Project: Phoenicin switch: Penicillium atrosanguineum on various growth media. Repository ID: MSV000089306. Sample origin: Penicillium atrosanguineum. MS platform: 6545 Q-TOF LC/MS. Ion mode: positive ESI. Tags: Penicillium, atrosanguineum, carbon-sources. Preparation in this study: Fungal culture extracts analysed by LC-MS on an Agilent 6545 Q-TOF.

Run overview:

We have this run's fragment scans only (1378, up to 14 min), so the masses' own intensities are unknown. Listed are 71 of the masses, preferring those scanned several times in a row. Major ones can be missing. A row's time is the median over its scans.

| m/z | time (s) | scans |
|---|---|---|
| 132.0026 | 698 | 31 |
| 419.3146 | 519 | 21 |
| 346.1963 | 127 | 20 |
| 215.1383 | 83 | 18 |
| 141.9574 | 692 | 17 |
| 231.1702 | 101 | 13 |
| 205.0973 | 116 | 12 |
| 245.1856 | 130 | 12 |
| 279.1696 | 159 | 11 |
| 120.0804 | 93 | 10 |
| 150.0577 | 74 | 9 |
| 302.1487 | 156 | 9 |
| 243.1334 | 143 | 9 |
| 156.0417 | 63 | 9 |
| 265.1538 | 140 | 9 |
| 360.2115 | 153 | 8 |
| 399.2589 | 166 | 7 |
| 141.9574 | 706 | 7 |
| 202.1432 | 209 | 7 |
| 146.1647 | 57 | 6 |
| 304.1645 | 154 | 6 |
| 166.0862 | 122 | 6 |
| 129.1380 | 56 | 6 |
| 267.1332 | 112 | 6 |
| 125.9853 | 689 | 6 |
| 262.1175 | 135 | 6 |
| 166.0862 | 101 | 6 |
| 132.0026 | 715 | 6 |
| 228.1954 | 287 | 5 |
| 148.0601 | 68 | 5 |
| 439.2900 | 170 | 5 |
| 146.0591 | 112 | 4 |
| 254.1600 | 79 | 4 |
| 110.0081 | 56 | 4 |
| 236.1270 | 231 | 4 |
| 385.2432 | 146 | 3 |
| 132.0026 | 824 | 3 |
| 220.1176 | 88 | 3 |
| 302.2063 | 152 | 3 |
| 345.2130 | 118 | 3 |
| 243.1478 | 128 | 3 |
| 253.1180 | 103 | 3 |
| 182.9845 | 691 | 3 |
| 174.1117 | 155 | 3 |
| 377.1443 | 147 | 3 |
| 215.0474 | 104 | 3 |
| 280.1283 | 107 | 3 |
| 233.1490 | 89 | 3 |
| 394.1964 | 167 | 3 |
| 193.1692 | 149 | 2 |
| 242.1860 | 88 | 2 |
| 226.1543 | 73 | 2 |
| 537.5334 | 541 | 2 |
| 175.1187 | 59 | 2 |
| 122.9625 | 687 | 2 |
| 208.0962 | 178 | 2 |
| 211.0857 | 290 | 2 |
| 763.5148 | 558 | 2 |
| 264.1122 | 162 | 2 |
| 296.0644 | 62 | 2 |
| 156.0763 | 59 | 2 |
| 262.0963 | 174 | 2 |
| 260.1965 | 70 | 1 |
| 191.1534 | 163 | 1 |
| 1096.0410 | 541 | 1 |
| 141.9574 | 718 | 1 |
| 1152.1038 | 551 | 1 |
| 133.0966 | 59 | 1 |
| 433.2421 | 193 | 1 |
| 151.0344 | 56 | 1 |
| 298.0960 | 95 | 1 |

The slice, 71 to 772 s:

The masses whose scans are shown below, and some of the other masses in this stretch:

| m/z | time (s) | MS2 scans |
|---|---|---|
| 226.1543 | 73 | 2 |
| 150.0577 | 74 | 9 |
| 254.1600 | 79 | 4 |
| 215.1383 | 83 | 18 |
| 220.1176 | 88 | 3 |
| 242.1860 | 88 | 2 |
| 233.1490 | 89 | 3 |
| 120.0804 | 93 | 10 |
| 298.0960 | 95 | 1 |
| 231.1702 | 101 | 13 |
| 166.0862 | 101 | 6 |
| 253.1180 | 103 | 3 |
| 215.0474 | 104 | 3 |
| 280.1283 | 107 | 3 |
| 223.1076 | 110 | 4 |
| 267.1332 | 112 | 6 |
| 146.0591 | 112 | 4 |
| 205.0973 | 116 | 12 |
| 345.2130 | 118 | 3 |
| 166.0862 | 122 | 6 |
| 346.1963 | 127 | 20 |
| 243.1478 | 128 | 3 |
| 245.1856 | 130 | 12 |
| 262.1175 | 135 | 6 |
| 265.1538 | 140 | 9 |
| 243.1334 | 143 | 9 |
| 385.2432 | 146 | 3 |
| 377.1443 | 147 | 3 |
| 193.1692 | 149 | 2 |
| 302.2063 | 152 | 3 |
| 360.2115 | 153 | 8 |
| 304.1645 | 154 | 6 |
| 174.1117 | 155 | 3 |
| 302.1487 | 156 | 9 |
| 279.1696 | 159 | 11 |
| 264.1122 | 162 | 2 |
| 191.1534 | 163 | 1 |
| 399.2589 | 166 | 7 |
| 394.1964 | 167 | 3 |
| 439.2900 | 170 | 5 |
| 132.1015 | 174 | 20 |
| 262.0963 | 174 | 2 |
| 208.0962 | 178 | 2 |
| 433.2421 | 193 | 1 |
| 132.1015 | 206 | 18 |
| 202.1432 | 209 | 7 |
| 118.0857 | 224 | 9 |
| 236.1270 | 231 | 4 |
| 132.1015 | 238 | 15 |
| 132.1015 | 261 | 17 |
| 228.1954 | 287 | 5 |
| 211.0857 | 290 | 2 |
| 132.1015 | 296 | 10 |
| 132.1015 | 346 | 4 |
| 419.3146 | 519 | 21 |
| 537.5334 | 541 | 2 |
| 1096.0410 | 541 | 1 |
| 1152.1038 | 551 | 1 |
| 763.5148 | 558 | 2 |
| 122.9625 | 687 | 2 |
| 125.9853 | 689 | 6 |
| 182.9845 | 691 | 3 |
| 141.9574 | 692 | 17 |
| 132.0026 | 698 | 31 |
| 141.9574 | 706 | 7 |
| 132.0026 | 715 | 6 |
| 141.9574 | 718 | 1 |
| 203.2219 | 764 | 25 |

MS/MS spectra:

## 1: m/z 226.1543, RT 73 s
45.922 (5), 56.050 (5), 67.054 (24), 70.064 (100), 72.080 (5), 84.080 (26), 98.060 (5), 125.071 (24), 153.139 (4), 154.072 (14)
Likely formula C11H19N3O2 ([M+H]+, ion C11H20N3O2+). Confidence 0.90. Likely class: Carboxylic acids and derivatives.
Annotated peaks:
  m/z 56.050 C3H6N+
  m/z 67.054 C5H7+
  m/z 70.064 C4H8N+
  m/z 84.080 C5H10N+
  m/z 98.060 C5H8NO+
  m/z 125.071 C6H9N2O+
  m/z 153.139 C9H17N2+ (C2H3NO2 lost)

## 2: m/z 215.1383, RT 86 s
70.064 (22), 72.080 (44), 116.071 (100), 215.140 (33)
Likely Valylproline, CC(C)C(N)C(=O)N1CCCC1C(=O)O or a close isomer (C10H18N2O3, [M+H]+). Confidence 0.77. Likely class: Carboxylic acids and derivatives.
Annotated peaks:
  m/z 70.064 C4H8N+
  m/z 72.080 C4H10N+
  m/z 116.071 C5H10NO2+ (C5H9NO lost)
  m/z 215.140 C10H19N2O3+ (precursor)

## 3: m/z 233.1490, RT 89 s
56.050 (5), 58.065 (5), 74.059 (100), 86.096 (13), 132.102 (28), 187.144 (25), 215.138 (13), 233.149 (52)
Likely formula C10H20N2O4 ([M+H]+, ion C10H21N2O4+). Confidence 0.99.
Annotated peaks:
  m/z 56.050 C3H6N+
  m/z 58.065 C3H8N+
  m/z 74.059 C3H8NO+
  m/z 86.096 C5H12N+
  m/z 132.102 C6H14NO2+
  m/z 187.144 C9H19N2O2+ (CH2O2 lost)
  m/z 215.138 C10H19N2O3+ (H2O lost)
  m/z 233.149 C10H21N2O4+ (precursor)

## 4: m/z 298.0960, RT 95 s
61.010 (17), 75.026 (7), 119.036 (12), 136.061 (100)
[M+H]+ of 5'-methylthioadenosine (C11H15N5O3S); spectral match. CSCC1OC(n2cnc3c(N)ncnc32)C(O)C1O A positional isomer or stereoisomer could give the same spectrum.
Annotated peaks:
  m/z 61.010 C2H5S+
  m/z 75.026 C3H7S+
  m/z 119.036 C5H3N4+
  m/z 136.061 C5H6N5+ protonated adenine

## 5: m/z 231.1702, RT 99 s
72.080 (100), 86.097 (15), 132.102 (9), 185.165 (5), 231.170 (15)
Likely formula C11H22N2O3 ([M+H]+, ion C11H23N2O3+). Confidence 1.00.
Annotated peaks:
  m/z 72.080 C4H10N+
  m/z 86.097 C5H12N+
  m/z 132.102 C6H14NO2+ (C5H9NO lost)
  m/z 185.165 C10H21N2O+ (CH2O2 lost)
  m/z 231.170 C11H23N2O3+ (precursor)
Possible structures for C11H22N2O3 [M+H]+ (probability):
  Valylleucine, CC(C)CC(NC(=O)C(N)C(C)C)C(=O)O: 0.08
  ValylIsoleucine, CCC(C)C(NC(=O)C(N)C(C)C)C(=O)O: 0.05
  something else: 0.87

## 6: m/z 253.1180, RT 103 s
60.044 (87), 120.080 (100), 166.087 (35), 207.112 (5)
[M+H]+ of C12H16N2O4. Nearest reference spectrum Ser-phe, NC(CO)C(=O)NC(Cc1ccccc1)C(=O)O; the fit is partial, so an isomer is as likely.
Annotated peaks:
  m/z 60.044 C2H6NO+
  m/z 120.080 C8H10N+
  m/z 166.087 C9H12NO2+ (C3H5NO2 lost)
  m/z 207.112 C11H15N2O2+ (CH2O2 lost)

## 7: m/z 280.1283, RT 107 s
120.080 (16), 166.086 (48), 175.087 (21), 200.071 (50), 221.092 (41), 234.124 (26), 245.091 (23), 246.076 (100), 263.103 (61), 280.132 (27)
Neutral formula C13H17N3O4 ([M+H]+); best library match asparaginyl-phenylalanine, SMILES NC(=O)CC(N)C(=O)NC(Cc1ccccc1)C(=O)O.
Annotated peaks:
  m/z 120.080 C8H10N+ phenylalanine immonium
  m/z 166.086 C9H12NO2+
  m/z 175.087 C10H11N2O+
  m/z 200.071 C12H10NO2+
  m/z 221.092 C11H13N2O3+ (C2H5NO lost)
  m/z 234.124 C12H16N3O2+ (CH2O2 lost)
  m/z 245.091 C13H13N2O3+ (H2O + NH3 lost)
  m/z 263.103 C13H15N2O4+ (NH3 lost)
  m/z 280.132 C13H18N3O4+ (precursor)

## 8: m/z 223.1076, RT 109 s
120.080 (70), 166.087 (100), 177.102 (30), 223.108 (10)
[M+H]+ of C11H14N2O3: Glycyl-phenylalanine, NCC(=O)NC(Cc1ccccc1)C(=O)O, or an isomer much like it. Confidence 0.93.
Annotated peaks:
  m/z 120.080 C8H10N+
  m/z 166.087 C9H12NO2+ (C2H3NO lost)
  m/z 177.102 C10H13N2O+ (CH2O2 lost)
  m/z 223.108 C11H15N2O3+ (precursor)

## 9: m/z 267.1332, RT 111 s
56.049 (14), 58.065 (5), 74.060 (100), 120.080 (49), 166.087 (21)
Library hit: H-Thr-Phe-OH; C13H18N2O4; [M+H]+; CC(O)C(N)C(=O)NC(Cc1ccccc1)C(=O)O. Isomers are not excluded.
Annotated peaks:
  m/z 56.049 C3H6N+
  m/z 58.065 C3H8N+
  m/z 74.060 C3H8NO+
  m/z 120.080 C8H10N+ phenylalanine immonium
  m/z 166.087 C9H12NO2+

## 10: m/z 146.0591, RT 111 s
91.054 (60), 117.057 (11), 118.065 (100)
Ion formula C9H8NO+; adduct and structure open. Possibly formed in the source. Confidence 1.00.
Annotated peaks:
  m/z 91.054 C7H7+ (C2HNO lost)
  m/z 117.057 C8H7N+•
  m/z 118.065 C8H8N+ (CO lost)

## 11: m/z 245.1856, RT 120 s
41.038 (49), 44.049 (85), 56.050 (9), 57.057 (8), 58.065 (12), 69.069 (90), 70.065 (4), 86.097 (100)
Likely formula C12H24N2O3 ([M+H]+, ion C12H25N2O3+). Confidence 0.99.
Annotated peaks:
  m/z 41.038 C3H5+
  m/z 44.049 C2H6N+
  m/z 56.050 C3H6N+
  m/z 58.065 C3H8N+
  m/z 69.069 C5H9+
  m/z 70.065 C4H8N+
  m/z 86.097 C5H12N+

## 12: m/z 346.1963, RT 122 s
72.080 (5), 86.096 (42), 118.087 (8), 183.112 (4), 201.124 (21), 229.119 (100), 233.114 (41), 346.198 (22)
Likely formula C15H27N3O6 ([M+H]+, ion C15H28N3O6+). Confidence 0.96.
Annotated peaks:
  m/z 72.080 C4H10N+
  m/z 86.096 C5H12N+
  m/z 118.087 C5H12NO2+
  m/z 183.112 C9H15N2O2+
  m/z 229.119 C10H17N2O4+
  m/z 233.114 C12H15N3O2+•
  m/z 346.198 C15H28N3O6+ (precursor)
Possible structures for C15H27N3O6 [M+H]+ (probability):
  Ile-Asp-Val, CCC(C)C(N)C(=O)NC(CC(=O)O)C(=O)NC(C(=O)O)C(C)C: 0.48
  Leu-Asp-Val, CC(C)CC(N)C(=O)NC(CC(=O)O)C(=O)NC(C(=O)O)C(C)C: 0.17
  something else: 0.35

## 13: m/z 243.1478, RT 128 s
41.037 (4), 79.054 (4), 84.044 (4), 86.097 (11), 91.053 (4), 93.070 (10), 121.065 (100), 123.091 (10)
Likely formula C15H18N2O ([M+H]+, ion C15H19N2O+). Confidence 0.71.
Annotated peaks:
  m/z 79.054 C6H7+
  m/z 84.044 C4H6NO+
  m/z 86.097 C5H12N+
  m/z 93.070 C7H9+
  m/z 121.065 C8H9O+
  m/z 123.091 C7H11N2+

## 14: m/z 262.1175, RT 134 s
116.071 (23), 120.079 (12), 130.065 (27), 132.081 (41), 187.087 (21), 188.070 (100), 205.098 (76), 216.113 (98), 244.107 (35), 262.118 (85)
[M+H]+ of C13H15N3O3; a weak lead is Glycyl-tryptophan, NCC(=O)NC(Cc1c[nH]c2ccccc12)C(=O)O or something close to it. Confidence 0.65.
Annotated peaks:
  m/z 116.071 C5H10NO2+
  m/z 130.065 C9H8N+
  m/z 132.081 C9H10N+
  m/z 188.070 C11H10NO2+ (C2H6N2O lost)
  m/z 205.098 C11H13N2O2+ (C2H3NO lost)
  m/z 216.113 C12H14N3O+ (CH2O2 lost)
  m/z 244.107 C13H14N3O2+ (H2O lost)
  m/z 262.118 C13H16N3O3+ (precursor)

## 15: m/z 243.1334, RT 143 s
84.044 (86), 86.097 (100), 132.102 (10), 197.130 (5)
Ion formula C11H19N2O4+; adduct and structure open. Confidence 1.00.
Annotated peaks:
  m/z 84.044 C4H6NO+
  m/z 86.097 C5H12N+
  m/z 132.102 C6H14NO2+

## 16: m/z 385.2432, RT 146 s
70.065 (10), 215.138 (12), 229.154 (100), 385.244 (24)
Likely formula C18H32N4O5 ([M+H]+, ion C18H33N4O5+). Confidence 0.95.
Annotated peaks:
  m/z 70.065 C4H8N+
  m/z 215.138 C10H19N2O3+
  m/z 229.154 C11H21N2O3+
  m/z 385.244 C18H33N4O5+ (precursor)
Possible structures for C18H32N4O5 [M+H]+ (probability):
  CC(C)CC(NC(=O)C1CCCN1C(=O)CNC(=O)C(N)C(C)C)C(=O)O (in silico): 0.04
  CCC(C)C(NC(=O)C1CCCN1C(=O)CNC(=O)C(N)C(C)C)C(=O)O (in silico): 0.04
  CCC(C)C(NC(=O)C1CCCN1C(=O)C(NC(=O)CN)C(C)C)C(=O)O (in silico): 0.03
  something else: 0.89

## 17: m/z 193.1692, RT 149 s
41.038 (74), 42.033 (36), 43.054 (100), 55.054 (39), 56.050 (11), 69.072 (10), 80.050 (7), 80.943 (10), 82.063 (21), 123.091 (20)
Tentative composition C12H21N2+. Confidence 0.88.
Annotated peaks:
  m/z 41.038 C3H5+
  m/z 42.033 C2H4N+
  m/z 43.054 C3H7+
  m/z 55.054 C4H7+
  m/z 56.050 C3H6N+
  m/z 80.050 C5H6N+
  m/z 123.091 C7H11N2+ (C5H10 lost)

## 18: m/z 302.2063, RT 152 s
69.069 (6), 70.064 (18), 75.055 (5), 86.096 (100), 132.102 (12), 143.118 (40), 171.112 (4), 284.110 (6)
Likely formula C14H27N3O4 ([M+H]+, ion C14H28N3O4+). Confidence 0.96.
Annotated peaks:
  m/z 75.055 C2H7N2O+
  m/z 86.096 C5H12N+
  m/z 132.102 C6H14NO2+
  m/z 143.118 C7H15N2O+
  m/z 171.112 C8H15N2O2+
Possible structures for C14H27N3O4 [M+H]+ (probability):
  Gly-Ile-Ile, CCC(C)C(NC(=O)C(NC(=O)CN)C(C)CC)C(=O)O: 0.17
  Gly-Leu-Ile, CCC(C)C(NC(=O)C(CC(C)C)NC(=O)CN)C(=O)O: 0.05
  Gly-Ile-Leu, CCC(C)C(NC(=O)CN)C(=O)NC(CC(C)C)C(=O)O: 0.04
  something else: 0.74

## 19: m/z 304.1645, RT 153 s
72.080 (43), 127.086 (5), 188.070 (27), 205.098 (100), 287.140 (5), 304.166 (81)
Level 3: C16H21N3O3 | [M+H]+ | Val-trp or isomer | CC(C)C(N)C(=O)NC(Cc1c[nH]c2ccccc12)C(=O)O.
Annotated peaks:
  m/z 72.080 C4H10N+
  m/z 127.086 C6H11N2O+
  m/z 188.070 C11H10NO2+
  m/z 205.098 C11H13N2O2+ (C5H9NO lost)
  m/z 287.140 C16H19N2O3+ (NH3 lost)
  m/z 304.166 C16H22N3O3+ (precursor)

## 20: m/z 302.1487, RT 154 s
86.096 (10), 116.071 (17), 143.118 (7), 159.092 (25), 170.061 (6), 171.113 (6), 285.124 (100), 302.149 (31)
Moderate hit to trp-pro, O=C(O)C1CCCN1C(=O)C(N)Cc1c[nH]c2ccccc12; C16H19N3O3 as [M+H]+. The formula is firmer than the structure.
Annotated peaks:
  m/z 159.092 C10H11N2+
  m/z 285.124 C16H17N2O3+ (NH3 lost)
  m/z 302.149 C16H20N3O3+ (precursor)

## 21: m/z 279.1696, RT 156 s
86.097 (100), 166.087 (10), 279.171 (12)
Likely formula C15H22N2O3 ([M+H]+, ion C15H23N2O3+). Confidence 0.92.
Annotated peaks:
  m/z 86.097 C5H12N+
  m/z 166.087 C9H12NO2+
  m/z 279.171 C15H23N2O3+ (precursor)
Possible structures for C15H22N2O3 [M+H]+ (probability):
  H-Leu-Phe-OH, CC(C)CC(N)C(=O)NC(Cc1ccccc1)C(=O)O: 0.24
  H-Ile-Phe, CCC(C)C(N)C(=O)NC(Cc1ccccc1)C(=O)O: 0.12
  something else: 0.64

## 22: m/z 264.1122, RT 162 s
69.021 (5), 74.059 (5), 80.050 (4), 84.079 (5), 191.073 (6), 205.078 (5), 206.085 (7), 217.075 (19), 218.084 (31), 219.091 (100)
Likely formula C16H13N3O ([M+H]+, ion C16H14N3O+). Confidence 0.83.
Annotated peaks:
  m/z 80.050 C5H6N+
  m/z 217.075 C15H9N2+ (CH5NO lost)
  m/z 218.084 C15H10N2+•
  m/z 219.091 C15H11N2+ (CH3NO lost)

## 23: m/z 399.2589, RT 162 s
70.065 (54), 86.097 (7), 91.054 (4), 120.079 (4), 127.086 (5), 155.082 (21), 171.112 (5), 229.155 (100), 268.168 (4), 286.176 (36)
Likely formula C19H34N4O5 ([M+H]+, ion C19H35N4O5+). Confidence 0.98.
Annotated peaks:
  m/z 70.065 C4H8N+
  m/z 86.097 C5H12N+
  m/z 91.054 C7H7+
  m/z 127.086 C6H11N2O+
  m/z 155.082 C7H11N2O2+
  m/z 171.112 C8H15N2O2+
  m/z 229.155 C11H21N2O3+
  m/z 286.176 C13H24N3O4+
Possible structures for C19H34N4O5 [M+H]+ (probability):
  CC(C)CC(N)C(=O)NCC(=O)N1CCCC1C(=O)NC(CC(C)C)C(=O)O (in silico): 0.04
  CCC(C)C(NC(=O)C1CCCN1C(=O)CNC(=O)C(N)CC(C)C)C(=O)O (in silico): 0.03
  CCC(C)C(N)C(=O)NCC(=O)N1CCCC1C(=O)NC(CC(C)C)C(=O)O (in silico): 0.03
  something else: 0.90

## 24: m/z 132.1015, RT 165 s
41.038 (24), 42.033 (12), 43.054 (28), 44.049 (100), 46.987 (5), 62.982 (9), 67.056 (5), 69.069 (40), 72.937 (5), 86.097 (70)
Ion formula C6H14NO2+; adduct and structure open. Confidence 1.00. Likely class: Carboxylic acids and derivatives. Possibly formed in the source.
Annotated peaks:
  m/z 41.038 C3H5+ (C3H9NO2 lost)
  m/z 42.033 C2H4N+ (C4H10O2 lost)
  m/z 43.054 C3H7+ (C3H7NO2 lost)
  m/z 44.049 C2H6N+ (C4H8O2 lost)
  m/z 69.069 C5H9+ (CH5NO2 lost)
  m/z 86.097 C5H12N+ (CH2O2 lost)

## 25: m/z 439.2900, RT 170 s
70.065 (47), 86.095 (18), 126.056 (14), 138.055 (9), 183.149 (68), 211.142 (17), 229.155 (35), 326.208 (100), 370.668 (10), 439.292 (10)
Likely formula C22H38N4O5 ([M+H]+, ion C22H39N4O5+). Confidence 0.96.
Annotated peaks:
  m/z 70.065 C4H8N+
  m/z 126.056 C6H8NO2+
  m/z 138.055 C7H8NO2+
  m/z 183.149 C10H19N2O+
  m/z 229.155 C11H21N2O3+
  m/z 326.208 C16H28N3O4+
  m/z 439.292 C22H39N4O5+ (precursor)
Possible structures for C22H38N4O5 [M+H]+ (probability):
  CC(C)CC(N)C(=O)N1CCCC1C(=O)N1CCCC1C(=O)NC(CC(C)C)C(=O)O: 0.04
  CCC(C)C(NC(=O)C1CCCN1C(=O)C1CCCN1C(=O)C(N)CC(C)C)C(=O)O (in silico): 0.04
  CCC(C)C(N)C(=O)N1CCCC1C(=O)N1CCCC1C(=O)NC(C(=O)O)C(C)CC (in silico): 0.03
  CCC(C)C(N)C(=O)N1CCCC1C(=O)N1CCCC1C(=O)NC(CC(C)C)C(=O)O (in silico): 0.03
  something else: 0.86

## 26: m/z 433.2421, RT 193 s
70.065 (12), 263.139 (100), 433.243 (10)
Tentative composition C22H33N4O5+. Confidence 0.64.
Annotated peaks:
  m/z 70.065 C4H8N+
  m/z 263.139 C14H19N2O3+
  m/z 433.243 C22H33N4O5+ (precursor)
Possible structures for C22H32N4O5 [M+H]+ (probability):
  CC(N)C(=O)NC(C(=O)N1CCCC1C(=O)NC(Cc1ccccc1)C(=O)O)C(C)C: 0.40
  something else: 0.60

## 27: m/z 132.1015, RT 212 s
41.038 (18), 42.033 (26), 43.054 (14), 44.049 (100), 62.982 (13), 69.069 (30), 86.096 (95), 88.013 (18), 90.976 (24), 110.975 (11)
Likely formula C6H13NO2 ([M+H]+, ion C6H14NO2+). Confidence 0.99.
Annotated peaks:
  m/z 42.033 C2H4N+ (C4H10O2 lost)
  m/z 43.054 C3H7+ (C3H7NO2 lost)
  m/z 44.049 C2H6N+ (C4H8O2 lost)
  m/z 69.069 C5H9+ (CH5NO2 lost)
  m/z 86.096 C5H12N+ (CH2O2 lost)
Possible structures for C6H13NO2 [M+H]+ (probability):
  Leucine, CC(C)CC(N)C(=O)O: 0.27
  Isoleucine, CCC(C)C(N)C(=O)O: 0.10
  something else: 0.63

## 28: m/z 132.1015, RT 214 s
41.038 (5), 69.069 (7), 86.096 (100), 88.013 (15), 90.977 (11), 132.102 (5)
Likely formula C6H13NO2 ([M+H]+, ion C6H14NO2+). Confidence 0.99.
Annotated peaks:
  m/z 41.038 C3H5+ (C3H9NO2 lost)
  m/z 69.069 C5H9+ (CH5NO2 lost)
  m/z 86.096 C5H12N+ (CH2O2 lost)
  m/z 132.102 C6H14NO2+ (precursor)
Possible structures for C6H13NO2 [M+H]+ (probability):
  Leucine, CC(C)CC(N)C(=O)O: 0.34
  Isoleucine, CCC(C)C(N)C(=O)O: 0.04
  something else: 0.62

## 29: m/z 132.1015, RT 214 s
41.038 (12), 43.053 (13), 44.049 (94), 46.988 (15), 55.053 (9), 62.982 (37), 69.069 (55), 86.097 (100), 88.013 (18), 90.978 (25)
Likely formula C6H13NO2 ([M+H]+, ion C6H14NO2+). Confidence 1.00. Likely class: Carboxylic acids and derivatives.
Annotated peaks:
  m/z 41.038 C3H5+ (C3H9NO2 lost)
  m/z 43.053 C3H7+ (C3H7NO2 lost)
  m/z 44.049 C2H6N+ (C4H8O2 lost)
  m/z 69.069 C5H9+ (CH5NO2 lost)
  m/z 86.097 C5H12N+ (CH2O2 lost)
Possible structures for C6H13NO2 [M+H]+ (probability):
  Leucine, CC(C)CC(N)C(=O)O: 0.27
  Isoleucine, CCC(C)C(N)C(=O)O: 0.10
  something else: 0.63

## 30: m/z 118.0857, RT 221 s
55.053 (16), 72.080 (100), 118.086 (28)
Ion formula C5H12NO2+; adduct and structure open. Confidence 1.00.
Annotated peaks:
  m/z 72.080 C4H10N+ (CH2O2 lost)
  m/z 118.086 C5H12NO2+ (precursor)

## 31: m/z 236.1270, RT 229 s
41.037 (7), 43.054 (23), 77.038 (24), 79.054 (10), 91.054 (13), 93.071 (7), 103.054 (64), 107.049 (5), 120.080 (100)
Likely formula C13H17NO3 ([M+H]+, ion C13H18NO3+). Confidence 1.00.
Annotated peaks:
  m/z 43.054 C3H7+
  m/z 77.038 C6H5+
  m/z 79.054 C6H7+
  m/z 91.054 C7H7+
  m/z 93.071 C7H9+
  m/z 103.054 C8H7+
  m/z 107.049 C7H7O+
  m/z 120.080 C8H10N+
Possible structures for C13H17NO3 [M+H]+ (probability):
  2-(2-methylpropanoylamino)-3-phenylpropanoic acid, CC(C)C(=O)NC(Cc1ccccc1)C(=O)O: 0.47
  Phe-C4:0, CCCC(=O)NC(Cc1ccccc1)C(=O)O: 0.03
  something else: 0.50

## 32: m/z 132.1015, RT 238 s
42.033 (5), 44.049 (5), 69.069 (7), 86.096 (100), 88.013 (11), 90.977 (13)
C6H13NO2, [M+H]+: Leucine or an isomer (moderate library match). CC(C)CC(N)C(=O)O Could also be Norleucine (CCCCC(N)C(=O)O).
Annotated peaks:
  m/z 44.049 C2H6N+ (C4H8O2 lost)
  m/z 69.069 C5H9+ (CH5NO2 lost)
  m/z 86.096 C5H12N+ (CH2O2 lost)

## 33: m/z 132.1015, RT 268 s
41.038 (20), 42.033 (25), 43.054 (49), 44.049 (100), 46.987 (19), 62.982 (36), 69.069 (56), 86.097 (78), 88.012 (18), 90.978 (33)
Formula C6H13NO2, ion [M+H]+. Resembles Leucine (CC(C)CC(N)C(=O)O) but not peak for peak; possibly an isomer.
Annotated peaks:
  m/z 41.038 C3H5+ (C3H9NO2 lost)
  m/z 43.054 C3H7+ (C3H7NO2 lost)
  m/z 44.049 C2H6N+ (C4H8O2 lost)
  m/z 69.069 C5H9+ (CH5NO2 lost)
  m/z 86.097 C5H12N+ (CH2O2 lost)

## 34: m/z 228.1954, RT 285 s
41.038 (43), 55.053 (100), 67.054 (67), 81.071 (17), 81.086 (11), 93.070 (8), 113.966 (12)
Ion formula C13H26NO2+; adduct and structure open. Confidence 0.99.
Annotated peaks:
  m/z 41.038 C3H5+
  m/z 55.053 C4H7+
  m/z 67.054 C5H7+
  m/z 81.071 C6H9+
  m/z 93.070 C7H9+

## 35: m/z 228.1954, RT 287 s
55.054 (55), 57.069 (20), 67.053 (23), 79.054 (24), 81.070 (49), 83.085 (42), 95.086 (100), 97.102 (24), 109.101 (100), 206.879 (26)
Ion formula C13H26NO2+; adduct and structure open. Confidence 1.00.
Annotated peaks:
  m/z 55.054 C4H7+
  m/z 79.054 C6H7+
  m/z 81.070 C6H9+
  m/z 83.085 C6H11+
  m/z 95.086 C7H11+
  m/z 109.101 C8H13+

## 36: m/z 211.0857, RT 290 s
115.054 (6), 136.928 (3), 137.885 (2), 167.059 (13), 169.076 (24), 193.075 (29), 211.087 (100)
[M+H]+ of C13H10N2O: 1-acetyl beta carboline, CC(=O)c1nccc2c1[nH]c1ccccc12, or an isomer much like it. Confidence 0.91.
Annotated peaks:
  m/z 115.054 C9H7+ (C4H4N2O lost)
  m/z 167.059 C11H7N2+ (C2H4O lost)
  m/z 169.076 C11H9N2+ (C2H2O lost)
  m/z 193.075 C13H9N2+ (H2O lost)
  m/z 211.087 C13H11N2O+ (precursor)
Possible structures for C13H10N2O [M+H]+ (probability):
  1-acetyl beta carboline, CC(=O)c1nccc2c1[nH]c1ccccc12: 0.45
  something else: 0.55

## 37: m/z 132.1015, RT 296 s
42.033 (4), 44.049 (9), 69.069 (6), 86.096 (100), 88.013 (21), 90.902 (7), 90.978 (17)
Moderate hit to Leucine, CC(C)CC(N)C(=O)O; C6H13NO2 as [M+H]+. The formula is firmer than the structure.
Annotated peaks:
  m/z 44.049 C2H6N+ (C4H8O2 lost)
  m/z 69.069 C5H9+ (CH5NO2 lost)
  m/z 86.096 C5H12N+ (CH2O2 lost)

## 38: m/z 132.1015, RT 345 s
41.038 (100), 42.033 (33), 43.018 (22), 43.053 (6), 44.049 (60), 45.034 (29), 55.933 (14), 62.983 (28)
Likely formula C6H13NO2 ([M+H]+, ion C6H14NO2+). Confidence 0.94.
Annotated peaks:
  m/z 41.038 C3H5+ (C3H9NO2 lost)
  m/z 42.033 C2H4N+ (C4H10O2 lost)
  m/z 43.018 C2H3O+ (C4H11NO lost)
  m/z 43.053 C3H7+ (C3H7NO2 lost)
  m/z 44.049 C2H6N+ (C4H8O2 lost)
  m/z 45.034 C2H5O+ (C4H9NO lost)
Possible structures for C6H13NO2 [M+H]+ (probability):
  Leucine, CC(C)CC(N)C(=O)O: 0.12
  something else: 0.88

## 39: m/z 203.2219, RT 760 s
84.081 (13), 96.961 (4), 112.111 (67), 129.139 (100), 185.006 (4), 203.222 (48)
[M+H]+ of C10H26N4, probably Spermine, NCCCNCCCCNCCCN. Confidence 0.74. Likely class: Organonitrogen compounds. This scan alone may not settle the call.
Annotated peaks:
  m/z 84.081 C5H10N+
  m/z 129.139 C7H17N2+ (C3H10N2 lost)
  m/z 203.222 C10H27N4+ (precursor)
Possible structures for C10H26N4 [M+H]+ (probability):
  Spermine, NCCCNCCCCNCCCN: 0.74
  something else: 0.26

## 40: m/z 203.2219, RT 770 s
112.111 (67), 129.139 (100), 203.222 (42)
Tentatively Spermine, NCCCNCCCCNCCCN (C10H26N4, [M+H]+). Confidence 0.60.
Annotated peaks:
  m/z 129.139 C7H17N2+ (C3H10N2 lost)
  m/z 203.222 C10H27N4+ (precursor)
Possible structures for C10H26N4 [M+H]+ (probability):
  Spermine, NCCCNCCCCNCCCN: 0.60
  something else: 0.40

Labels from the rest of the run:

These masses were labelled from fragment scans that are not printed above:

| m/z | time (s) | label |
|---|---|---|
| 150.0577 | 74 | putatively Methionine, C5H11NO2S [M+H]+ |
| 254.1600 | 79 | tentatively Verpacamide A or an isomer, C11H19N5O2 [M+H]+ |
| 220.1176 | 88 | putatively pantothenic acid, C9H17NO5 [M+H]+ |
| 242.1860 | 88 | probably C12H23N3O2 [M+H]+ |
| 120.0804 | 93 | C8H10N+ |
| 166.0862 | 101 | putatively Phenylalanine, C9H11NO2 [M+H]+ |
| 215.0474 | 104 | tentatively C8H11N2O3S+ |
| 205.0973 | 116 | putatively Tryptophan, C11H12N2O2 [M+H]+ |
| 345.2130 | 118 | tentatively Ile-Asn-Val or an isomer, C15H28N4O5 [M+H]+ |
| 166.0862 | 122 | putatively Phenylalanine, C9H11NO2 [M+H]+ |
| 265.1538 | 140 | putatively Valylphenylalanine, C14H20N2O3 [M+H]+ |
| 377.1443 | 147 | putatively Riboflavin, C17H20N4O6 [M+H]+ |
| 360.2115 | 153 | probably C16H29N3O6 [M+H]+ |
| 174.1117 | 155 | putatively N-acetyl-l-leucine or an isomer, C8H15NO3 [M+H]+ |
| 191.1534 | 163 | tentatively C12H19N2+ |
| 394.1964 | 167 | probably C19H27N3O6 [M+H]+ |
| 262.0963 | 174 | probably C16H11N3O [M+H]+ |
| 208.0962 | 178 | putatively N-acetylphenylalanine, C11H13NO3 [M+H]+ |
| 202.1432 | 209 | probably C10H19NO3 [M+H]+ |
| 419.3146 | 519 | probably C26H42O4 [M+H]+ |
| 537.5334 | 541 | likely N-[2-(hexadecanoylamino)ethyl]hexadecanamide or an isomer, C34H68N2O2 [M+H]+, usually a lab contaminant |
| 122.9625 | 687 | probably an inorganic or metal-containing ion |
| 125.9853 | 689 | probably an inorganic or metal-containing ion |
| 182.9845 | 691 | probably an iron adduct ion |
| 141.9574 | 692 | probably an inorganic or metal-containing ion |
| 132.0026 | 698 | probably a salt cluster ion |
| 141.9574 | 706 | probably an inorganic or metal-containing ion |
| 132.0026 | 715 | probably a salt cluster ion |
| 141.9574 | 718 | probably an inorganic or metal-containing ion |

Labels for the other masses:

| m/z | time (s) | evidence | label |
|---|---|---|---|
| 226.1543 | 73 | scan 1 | probably C11H19N3O2 [M+H]+ |
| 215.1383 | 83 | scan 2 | likely Valylproline or an isomer, C10H18N2O3 [M+H]+ |
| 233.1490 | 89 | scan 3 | probably C10H20N2O4 [M+H]+ |
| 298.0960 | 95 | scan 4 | putatively 5'-methylthioadenosine, C11H15N5O3S [M+H]+ |
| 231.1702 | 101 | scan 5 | probably C11H22N2O3 [M+H]+ |
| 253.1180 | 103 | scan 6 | tentatively Ser-phe or an isomer, C12H16N2O4 [M+H]+ |
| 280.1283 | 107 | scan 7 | putatively asparaginyl-phenylalanine, C13H17N3O4 [M+H]+ |
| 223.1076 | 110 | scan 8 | Glycyl-phenylalanine or an isomer, C11H14N2O3 [M+H]+ |
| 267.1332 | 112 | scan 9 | putatively H-Thr-Phe-OH, C13H18N2O4 [M+H]+ |
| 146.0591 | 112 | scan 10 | C9H8NO+ |
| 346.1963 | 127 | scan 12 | probably C15H27N3O6 [M+H]+ |
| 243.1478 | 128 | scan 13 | probably C15H18N2O [M+H]+ |
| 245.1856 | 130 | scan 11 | probably C12H24N2O3 [M+H]+ |
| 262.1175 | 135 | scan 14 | tentatively Glycyl-tryptophan or an isomer, C13H15N3O3 [M+H]+ |
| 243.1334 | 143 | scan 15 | C11H19N2O4+ |
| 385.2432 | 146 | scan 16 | probably C18H32N4O5 [M+H]+ |
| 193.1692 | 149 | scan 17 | tentatively C12H21N2+ |
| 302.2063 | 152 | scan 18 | probably C14H27N3O4 [M+H]+ |
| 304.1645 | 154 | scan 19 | tentatively Val-trp or an isomer, C16H21N3O3 [M+H]+ |
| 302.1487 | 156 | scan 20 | tentatively trp-pro or an isomer, C16H19N3O3 [M+H]+ |
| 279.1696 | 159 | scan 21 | probably C15H22N2O3 [M+H]+ |
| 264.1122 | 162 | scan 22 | probably C16H13N3O [M+H]+ |
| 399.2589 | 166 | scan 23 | probably C19H34N4O5 [M+H]+ |
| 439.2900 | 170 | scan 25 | probably C22H38N4O5 [M+H]+ |
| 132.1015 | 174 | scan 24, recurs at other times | C6H14NO2+ (perhaps background, or a peak's tail) |
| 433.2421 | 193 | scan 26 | tentatively C22H33N4O5+ |
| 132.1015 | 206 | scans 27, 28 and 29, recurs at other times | probably C6H13NO2 [M+H]+ (perhaps background, or a peak's tail) |
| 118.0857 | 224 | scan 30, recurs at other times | C5H12NO2+ (perhaps background, or a peak's tail) |
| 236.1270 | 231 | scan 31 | probably C13H17NO3 [M+H]+ |
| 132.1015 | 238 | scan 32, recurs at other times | tentatively Leucine or an isomer, C6H13NO2 [M+H]+ (perhaps background, or a peak's tail) |
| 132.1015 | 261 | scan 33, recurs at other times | tentatively Leucine or an isomer, C6H13NO2 [M+H]+ (perhaps background, or a peak's tail) |
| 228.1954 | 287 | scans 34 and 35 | C13H26NO2+ |
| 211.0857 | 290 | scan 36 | 1-acetyl beta carboline or an isomer, C13H10N2O [M+H]+ |
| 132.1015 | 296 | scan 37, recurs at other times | tentatively Leucine or an isomer, C6H13NO2 [M+H]+ (perhaps background, or a peak's tail) |
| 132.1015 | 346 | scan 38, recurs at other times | probably C6H13NO2 [M+H]+ (perhaps background, or a peak's tail) |
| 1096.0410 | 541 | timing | probably [2M+Na]+ of the molecule that gives 537.5334 (likely N-[2-(hexadecanoylamino)ethyl]hexadecanamide or an isomer), usually a lab contaminant |
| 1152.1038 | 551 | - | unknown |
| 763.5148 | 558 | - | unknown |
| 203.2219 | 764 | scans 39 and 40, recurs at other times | likely Spermine, C10H26N4 [M+H]+ (perhaps background, or a peak's tail) |

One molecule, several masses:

- At 541 s, 2 masses probably come from one molecule, likely N-[2-(hexadecanoylamino)ethyl]hexadecanamide or an isomer (C34H68N2O2), usually a lab contaminant: 537.5334 [M+H]+ and 1096.0410 [2M+Na]+.